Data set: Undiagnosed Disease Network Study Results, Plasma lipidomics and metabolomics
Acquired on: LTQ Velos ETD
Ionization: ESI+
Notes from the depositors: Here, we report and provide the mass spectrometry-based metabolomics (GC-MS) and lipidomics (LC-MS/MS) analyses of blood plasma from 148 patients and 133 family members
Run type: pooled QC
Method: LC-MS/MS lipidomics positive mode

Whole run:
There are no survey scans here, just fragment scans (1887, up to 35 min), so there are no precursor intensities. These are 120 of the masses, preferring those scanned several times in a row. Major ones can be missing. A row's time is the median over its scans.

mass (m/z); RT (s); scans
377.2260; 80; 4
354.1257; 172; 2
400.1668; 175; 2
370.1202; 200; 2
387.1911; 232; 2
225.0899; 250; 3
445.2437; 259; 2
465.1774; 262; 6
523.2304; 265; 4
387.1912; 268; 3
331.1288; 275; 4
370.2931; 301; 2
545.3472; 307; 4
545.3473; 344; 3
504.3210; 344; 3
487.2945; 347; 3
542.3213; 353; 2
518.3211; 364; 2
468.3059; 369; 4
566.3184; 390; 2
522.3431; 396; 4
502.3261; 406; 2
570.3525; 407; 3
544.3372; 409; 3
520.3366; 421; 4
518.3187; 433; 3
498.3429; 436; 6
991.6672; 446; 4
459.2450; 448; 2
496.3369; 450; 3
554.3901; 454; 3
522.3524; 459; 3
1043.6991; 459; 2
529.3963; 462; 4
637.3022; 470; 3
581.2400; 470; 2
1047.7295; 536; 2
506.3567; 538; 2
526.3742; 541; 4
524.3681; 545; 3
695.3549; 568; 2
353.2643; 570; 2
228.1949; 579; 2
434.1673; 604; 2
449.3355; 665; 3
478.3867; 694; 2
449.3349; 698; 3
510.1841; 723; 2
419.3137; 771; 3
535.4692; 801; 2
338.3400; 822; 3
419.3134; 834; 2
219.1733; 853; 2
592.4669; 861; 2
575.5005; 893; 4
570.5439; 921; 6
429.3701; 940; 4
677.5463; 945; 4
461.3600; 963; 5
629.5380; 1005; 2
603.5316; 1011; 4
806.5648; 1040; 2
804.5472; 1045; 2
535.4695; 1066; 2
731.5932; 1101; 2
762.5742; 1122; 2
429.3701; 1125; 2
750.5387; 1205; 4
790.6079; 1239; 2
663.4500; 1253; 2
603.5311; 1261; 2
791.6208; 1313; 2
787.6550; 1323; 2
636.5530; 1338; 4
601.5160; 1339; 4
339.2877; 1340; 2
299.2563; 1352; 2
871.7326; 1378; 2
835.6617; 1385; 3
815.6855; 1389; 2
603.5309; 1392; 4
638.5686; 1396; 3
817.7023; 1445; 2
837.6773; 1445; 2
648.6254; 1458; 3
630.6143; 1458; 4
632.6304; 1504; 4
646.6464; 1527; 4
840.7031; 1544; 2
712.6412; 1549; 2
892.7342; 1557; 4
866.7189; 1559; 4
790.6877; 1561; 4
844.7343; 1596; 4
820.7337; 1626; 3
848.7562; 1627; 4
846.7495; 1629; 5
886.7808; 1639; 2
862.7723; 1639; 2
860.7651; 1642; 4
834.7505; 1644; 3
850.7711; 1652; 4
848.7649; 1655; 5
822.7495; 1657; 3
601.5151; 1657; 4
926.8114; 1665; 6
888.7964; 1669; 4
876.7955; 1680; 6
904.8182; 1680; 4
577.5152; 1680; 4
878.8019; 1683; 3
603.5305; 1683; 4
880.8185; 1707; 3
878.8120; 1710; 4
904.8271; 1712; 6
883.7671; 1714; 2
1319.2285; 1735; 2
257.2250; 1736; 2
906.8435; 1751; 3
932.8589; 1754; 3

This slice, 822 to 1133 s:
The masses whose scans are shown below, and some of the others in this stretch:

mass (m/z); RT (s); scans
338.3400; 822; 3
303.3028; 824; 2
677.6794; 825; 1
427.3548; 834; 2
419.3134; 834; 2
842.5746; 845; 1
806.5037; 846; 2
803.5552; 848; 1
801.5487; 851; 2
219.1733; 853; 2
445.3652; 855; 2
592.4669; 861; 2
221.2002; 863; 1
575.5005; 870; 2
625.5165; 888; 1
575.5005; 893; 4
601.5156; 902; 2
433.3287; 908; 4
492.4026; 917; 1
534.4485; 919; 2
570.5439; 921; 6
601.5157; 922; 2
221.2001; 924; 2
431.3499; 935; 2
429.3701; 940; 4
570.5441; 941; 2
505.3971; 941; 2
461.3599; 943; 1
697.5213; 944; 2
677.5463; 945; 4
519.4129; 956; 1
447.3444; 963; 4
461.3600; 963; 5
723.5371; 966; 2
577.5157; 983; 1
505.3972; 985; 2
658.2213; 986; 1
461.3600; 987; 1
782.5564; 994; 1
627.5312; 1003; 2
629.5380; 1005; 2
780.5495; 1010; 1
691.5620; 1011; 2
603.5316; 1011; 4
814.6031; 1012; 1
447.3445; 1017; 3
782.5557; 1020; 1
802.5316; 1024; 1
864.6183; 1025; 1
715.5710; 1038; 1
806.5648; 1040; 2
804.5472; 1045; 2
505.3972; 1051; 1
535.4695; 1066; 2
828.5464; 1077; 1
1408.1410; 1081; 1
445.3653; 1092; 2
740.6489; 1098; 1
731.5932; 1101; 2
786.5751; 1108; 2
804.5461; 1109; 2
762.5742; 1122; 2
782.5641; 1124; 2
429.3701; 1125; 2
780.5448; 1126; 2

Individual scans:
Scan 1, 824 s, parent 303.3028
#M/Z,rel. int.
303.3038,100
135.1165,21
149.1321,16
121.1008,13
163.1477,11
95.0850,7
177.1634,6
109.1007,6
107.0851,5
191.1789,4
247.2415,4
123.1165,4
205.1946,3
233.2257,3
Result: Ion formula C22H39+; adduct and structure open. Possibly formed in the source.
Peak assignments: 95.0850: C7H11+; 107.0851: C8H11+; 109.1007: C8H13+; 121.1008: C9H13+; 123.1165: C9H15+; 135.1165: C10H15+; 149.1321: C11H17+; 163.1477: C12H19+; 177.1634: C13H21+; 191.1789: C14H23+; 205.1946: C15H25+ (loss of C7H14); 233.2257: C17H29+ (loss of C5H10); 247.2415: C18H31+ (loss of C4H8); 303.3038: precursor

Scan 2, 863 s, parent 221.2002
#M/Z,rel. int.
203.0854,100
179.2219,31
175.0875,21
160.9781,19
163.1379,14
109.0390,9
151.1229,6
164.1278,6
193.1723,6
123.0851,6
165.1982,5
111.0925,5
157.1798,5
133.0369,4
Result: Low-mass fragments fit 164.1278 C7H18NO3+, 151.1229 C9H15N2+.

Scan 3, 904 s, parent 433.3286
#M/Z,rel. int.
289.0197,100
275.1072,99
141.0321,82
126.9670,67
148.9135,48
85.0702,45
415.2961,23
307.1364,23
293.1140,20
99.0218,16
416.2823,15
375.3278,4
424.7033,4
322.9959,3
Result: Best ion formula, uncertain: C27H45O4+. A better scan would help confirm this. Some main peaks are unassigned, so the spectrum may be mixed.

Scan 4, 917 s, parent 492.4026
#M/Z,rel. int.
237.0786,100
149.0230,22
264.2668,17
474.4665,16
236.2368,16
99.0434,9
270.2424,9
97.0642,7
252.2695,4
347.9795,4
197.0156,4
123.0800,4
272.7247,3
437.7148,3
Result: Low-mass fragments fit 99.0434 C5H7O2+, 97.0642 C6H9O+.

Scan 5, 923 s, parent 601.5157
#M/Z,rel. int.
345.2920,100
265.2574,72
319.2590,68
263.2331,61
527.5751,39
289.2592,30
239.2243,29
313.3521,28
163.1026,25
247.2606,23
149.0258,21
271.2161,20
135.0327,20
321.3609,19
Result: Best ion formula, uncertain: C39H69O4+. A better scan would help confirm this.

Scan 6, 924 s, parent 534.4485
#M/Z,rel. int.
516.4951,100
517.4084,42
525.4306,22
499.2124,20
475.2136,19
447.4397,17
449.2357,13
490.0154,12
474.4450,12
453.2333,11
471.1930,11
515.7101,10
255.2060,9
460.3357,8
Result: Best ion formula, uncertain: C33H60NO4+. Some main peaks are unassigned, so the spectrum may be mixed.

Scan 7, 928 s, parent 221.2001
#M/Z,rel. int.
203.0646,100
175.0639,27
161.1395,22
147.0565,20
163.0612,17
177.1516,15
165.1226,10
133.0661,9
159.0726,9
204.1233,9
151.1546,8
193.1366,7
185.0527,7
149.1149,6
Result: Not annotated.

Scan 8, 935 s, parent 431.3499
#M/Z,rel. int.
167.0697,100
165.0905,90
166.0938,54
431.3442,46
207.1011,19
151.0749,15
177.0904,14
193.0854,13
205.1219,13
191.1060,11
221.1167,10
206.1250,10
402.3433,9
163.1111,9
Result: Best ion formula, uncertain: C28H47O3+. A better scan would help confirm this.
Candidates for C28H46O3 [M+H]+, with the chance of each: 16% CC(=CCC1=C(O)C(C)=C(C)C(=O)C1=O)CCCC(C)CCCC(C)CCCC(C)C; 12% CC1=C(C)C2=C(CCC(C)(CCCC(C)CCCC(C)CCCC(C)C)O2)C(=O)C1=O; 72% something else
Peak assignments: 151.0749: C9H11O2+; 163.1111: C11H15O+; 165.0905: C10H13O2+; 167.0697: C9H11O3+; 177.0904: C11H13O2+; 191.1060: C12H15O2+; 193.0854: C11H13O3+; 205.1219: C13H17O2+; 207.1011: C12H15O3+; 221.1167: C13H17O3+

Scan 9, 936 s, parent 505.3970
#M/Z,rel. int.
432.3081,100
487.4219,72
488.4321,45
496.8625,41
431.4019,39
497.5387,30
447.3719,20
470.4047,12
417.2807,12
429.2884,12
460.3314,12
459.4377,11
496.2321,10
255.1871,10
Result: Best ion formula, uncertain: C30H53N2O4+.

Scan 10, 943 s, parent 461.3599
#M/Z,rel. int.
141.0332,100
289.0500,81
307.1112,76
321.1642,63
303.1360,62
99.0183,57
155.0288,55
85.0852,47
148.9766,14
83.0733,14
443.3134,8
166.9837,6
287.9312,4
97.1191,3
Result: Ion formula C29H49O4+; adduct and structure open. A better scan would help confirm this. Some main peaks are unassigned, so the spectrum may be mixed.

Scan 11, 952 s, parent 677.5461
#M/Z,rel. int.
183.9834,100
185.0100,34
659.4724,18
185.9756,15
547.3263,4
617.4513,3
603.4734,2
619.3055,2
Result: Likely inorganic or metal-containing ion. A better scan would help confirm this.

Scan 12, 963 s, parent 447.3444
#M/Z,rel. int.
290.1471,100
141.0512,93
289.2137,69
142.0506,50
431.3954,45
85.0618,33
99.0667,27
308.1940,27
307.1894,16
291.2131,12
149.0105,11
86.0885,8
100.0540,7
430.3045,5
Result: Best ion formula, uncertain: C28H47O4+. Some main peaks are unassigned, so the spectrum may be mixed.

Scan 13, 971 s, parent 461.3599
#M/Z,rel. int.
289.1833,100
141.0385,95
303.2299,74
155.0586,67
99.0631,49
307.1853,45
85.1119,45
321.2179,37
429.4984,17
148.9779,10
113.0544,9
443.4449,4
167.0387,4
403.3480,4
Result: Best ion formula, uncertain: C29H49O4+. A better scan would help confirm this. Some main peaks are unassigned, so the spectrum may be mixed.

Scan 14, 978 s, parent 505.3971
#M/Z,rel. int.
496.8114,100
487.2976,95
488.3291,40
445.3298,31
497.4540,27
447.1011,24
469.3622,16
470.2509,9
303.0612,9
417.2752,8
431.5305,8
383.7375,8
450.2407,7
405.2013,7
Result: Best ion formula, uncertain: C30H53N2O4+. A better scan would help confirm this. Some main peaks are unassigned, so the spectrum may be mixed.

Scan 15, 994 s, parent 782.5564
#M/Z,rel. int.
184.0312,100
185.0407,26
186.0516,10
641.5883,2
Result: A weak lead: PC 36:5, C44H78NO8P, [M+H]+. What was isolated is the M+2 isotope of that ion.

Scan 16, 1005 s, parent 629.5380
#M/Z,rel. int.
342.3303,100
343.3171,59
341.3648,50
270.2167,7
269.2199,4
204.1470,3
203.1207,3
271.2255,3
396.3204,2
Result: Best ion formula, uncertain: C41H71O4+. What was isolated is the M+2 isotope of that ion.

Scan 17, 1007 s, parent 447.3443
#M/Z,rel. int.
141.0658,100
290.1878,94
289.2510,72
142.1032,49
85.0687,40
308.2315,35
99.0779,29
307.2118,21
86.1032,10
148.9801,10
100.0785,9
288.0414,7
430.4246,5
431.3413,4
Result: Best ion formula, uncertain: C28H47O4+. Some main peaks are unassigned, so the spectrum may be mixed.

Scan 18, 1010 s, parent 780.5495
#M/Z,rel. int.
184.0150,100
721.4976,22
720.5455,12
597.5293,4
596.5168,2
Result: A weak lead: PC 36:5, C44H78NO8P, [M+H]+. A better scan would help confirm this.
Peak assignments: 184.0150: C7H7NO3P+

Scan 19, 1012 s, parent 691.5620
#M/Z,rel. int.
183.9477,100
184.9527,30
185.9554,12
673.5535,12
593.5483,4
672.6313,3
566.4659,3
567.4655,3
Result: Likely inorganic or metal-containing ion.

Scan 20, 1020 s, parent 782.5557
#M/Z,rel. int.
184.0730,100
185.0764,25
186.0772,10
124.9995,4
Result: A weak lead: PC 36:5, C44H78NO8P, [M+H]+. What was isolated is the M+2 isotope of that ion.

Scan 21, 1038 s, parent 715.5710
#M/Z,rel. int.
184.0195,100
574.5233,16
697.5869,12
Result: Best ion formula, uncertain: C40H80N2O6P+. A better scan would help confirm this.

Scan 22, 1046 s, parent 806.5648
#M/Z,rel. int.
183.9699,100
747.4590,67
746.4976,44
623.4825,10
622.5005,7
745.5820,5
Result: Best ion formula, uncertain: C46H81NO8P+. A better scan would help confirm this. Some main peaks are unassigned, so the spectrum may be mixed.

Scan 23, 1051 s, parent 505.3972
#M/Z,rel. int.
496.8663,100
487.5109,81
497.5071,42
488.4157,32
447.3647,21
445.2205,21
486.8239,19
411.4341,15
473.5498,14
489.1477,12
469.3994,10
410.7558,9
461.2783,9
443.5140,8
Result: Best ion formula, uncertain: C30H53N2O4+. A better scan would help confirm this. Some main peaks are unassigned, so the spectrum may be mixed.

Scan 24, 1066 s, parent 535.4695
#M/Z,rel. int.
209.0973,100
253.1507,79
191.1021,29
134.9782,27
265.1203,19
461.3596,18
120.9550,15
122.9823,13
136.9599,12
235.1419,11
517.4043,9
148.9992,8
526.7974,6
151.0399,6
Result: Ion formula C34H63O4+; adduct and structure open. A better scan would help confirm this.

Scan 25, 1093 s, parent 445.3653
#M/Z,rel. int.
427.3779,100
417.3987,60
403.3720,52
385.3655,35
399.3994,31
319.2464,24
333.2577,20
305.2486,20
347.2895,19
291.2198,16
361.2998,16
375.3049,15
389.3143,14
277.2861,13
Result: Ion formula C29H49O3+; adduct and structure open. A better scan would help confirm this. Some main peaks are unassigned, so the spectrum may be mixed.

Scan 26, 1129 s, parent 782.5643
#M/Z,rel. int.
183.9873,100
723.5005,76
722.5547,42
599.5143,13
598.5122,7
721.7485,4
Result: Best ion formula, uncertain: C44H81NO8P+. A better scan would help confirm this.

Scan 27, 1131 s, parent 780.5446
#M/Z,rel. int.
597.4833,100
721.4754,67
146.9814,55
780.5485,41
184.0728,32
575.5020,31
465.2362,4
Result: Ion C42H80NNaO8P+, likely [M+Na]+ of C42H80NO8P; structure open. Class: Glycerophospholipids.
Peak assignments: 146.9814: C2H5NaO4P+; 575.5020: C37H67O4+; 721.4754: C39H71NaO8P+ (loss of C3H9N); 780.5485: precursor

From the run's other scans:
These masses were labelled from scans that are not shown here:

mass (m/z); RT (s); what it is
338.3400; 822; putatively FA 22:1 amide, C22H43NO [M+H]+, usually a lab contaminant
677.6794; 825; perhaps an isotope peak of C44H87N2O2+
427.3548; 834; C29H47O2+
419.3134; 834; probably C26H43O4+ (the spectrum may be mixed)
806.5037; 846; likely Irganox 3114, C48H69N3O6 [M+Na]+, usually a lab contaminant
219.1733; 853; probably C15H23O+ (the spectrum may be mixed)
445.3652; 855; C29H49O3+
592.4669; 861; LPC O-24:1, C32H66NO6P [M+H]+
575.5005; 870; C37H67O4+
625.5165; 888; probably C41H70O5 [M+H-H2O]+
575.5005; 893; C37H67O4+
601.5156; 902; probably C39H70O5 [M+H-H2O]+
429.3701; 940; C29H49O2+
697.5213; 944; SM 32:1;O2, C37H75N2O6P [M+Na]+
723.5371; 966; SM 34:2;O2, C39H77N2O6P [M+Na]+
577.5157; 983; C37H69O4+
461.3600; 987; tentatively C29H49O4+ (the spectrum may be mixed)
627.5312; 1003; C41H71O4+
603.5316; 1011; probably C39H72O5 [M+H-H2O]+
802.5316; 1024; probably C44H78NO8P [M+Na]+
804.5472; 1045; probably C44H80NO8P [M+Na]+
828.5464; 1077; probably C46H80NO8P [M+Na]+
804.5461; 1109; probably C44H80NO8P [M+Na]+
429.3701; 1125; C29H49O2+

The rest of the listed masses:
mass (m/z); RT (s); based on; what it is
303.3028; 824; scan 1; C22H39+
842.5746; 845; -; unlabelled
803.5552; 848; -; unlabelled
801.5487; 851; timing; probably [M+NH4]+ of the molecule that gives 806.5037 (likely Irganox 3114), usually a lab contaminant
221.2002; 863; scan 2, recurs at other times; unlabelled (perhaps background, or a peak's tail)
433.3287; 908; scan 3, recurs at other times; tentatively C27H45O4+ (the spectrum may be mixed) (perhaps background, or a peak's tail)
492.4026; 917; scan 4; unlabelled
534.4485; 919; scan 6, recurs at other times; tentatively C33H60NO4+ (the spectrum may be mixed) (perhaps background, or a peak's tail)
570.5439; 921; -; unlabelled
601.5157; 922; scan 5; tentatively C39H69O4+
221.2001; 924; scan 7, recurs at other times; unlabelled (perhaps background, or a peak's tail)
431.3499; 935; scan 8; tentatively C28H47O3+
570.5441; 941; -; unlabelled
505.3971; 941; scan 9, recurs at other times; tentatively C30H53N2O4+ (perhaps background, or a peak's tail)
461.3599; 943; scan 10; probably C29H49O4+ (the spectrum may be mixed)
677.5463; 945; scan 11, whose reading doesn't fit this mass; unlabelled
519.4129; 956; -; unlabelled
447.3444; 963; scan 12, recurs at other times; tentatively C28H47O4+ (the spectrum may be mixed) (perhaps background, or a peak's tail)
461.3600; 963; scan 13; tentatively C29H49O4+ (the spectrum may be mixed)
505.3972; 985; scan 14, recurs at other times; tentatively C30H53N2O4+ (the spectrum may be mixed) (perhaps background, or a peak's tail)
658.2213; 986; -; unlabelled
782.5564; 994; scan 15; perhaps an isotope peak of C44H79NO8P+
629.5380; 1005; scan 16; perhaps an isotope peak of C41H71O4+
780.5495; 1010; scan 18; tentatively PC 36:5, C44H78NO8P [M+H]+
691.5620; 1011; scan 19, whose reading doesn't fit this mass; unlabelled
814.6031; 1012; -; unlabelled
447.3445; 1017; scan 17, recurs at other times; tentatively C28H47O4+ (the spectrum may be mixed) (perhaps background, or a peak's tail)
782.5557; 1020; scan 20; perhaps an isotope peak of C44H79NO8P+
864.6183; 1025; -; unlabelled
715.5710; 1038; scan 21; tentatively C40H80N2O6P+
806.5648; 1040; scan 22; tentatively C46H81NO8P+ (the spectrum may be mixed)
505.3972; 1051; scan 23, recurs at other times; tentatively C30H53N2O4+ (the spectrum may be mixed) (perhaps background, or a peak's tail)
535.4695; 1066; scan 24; probably C34H63O4+
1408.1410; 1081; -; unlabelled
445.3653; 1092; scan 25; probably C29H49O3+ (the spectrum may be mixed)
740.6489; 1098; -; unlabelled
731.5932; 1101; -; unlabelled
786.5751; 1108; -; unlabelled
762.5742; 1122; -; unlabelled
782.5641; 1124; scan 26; tentatively C44H81NO8P+
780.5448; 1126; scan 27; probably C42H80NO8P [M+Na]+

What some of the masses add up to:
- At 846 s, 2 masses probably come from one molecule, likely Irganox 3114 (C48H69N3O6), usually a lab contaminant: 806.5037 [M+Na]+ and 801.5487 [M+NH4]+.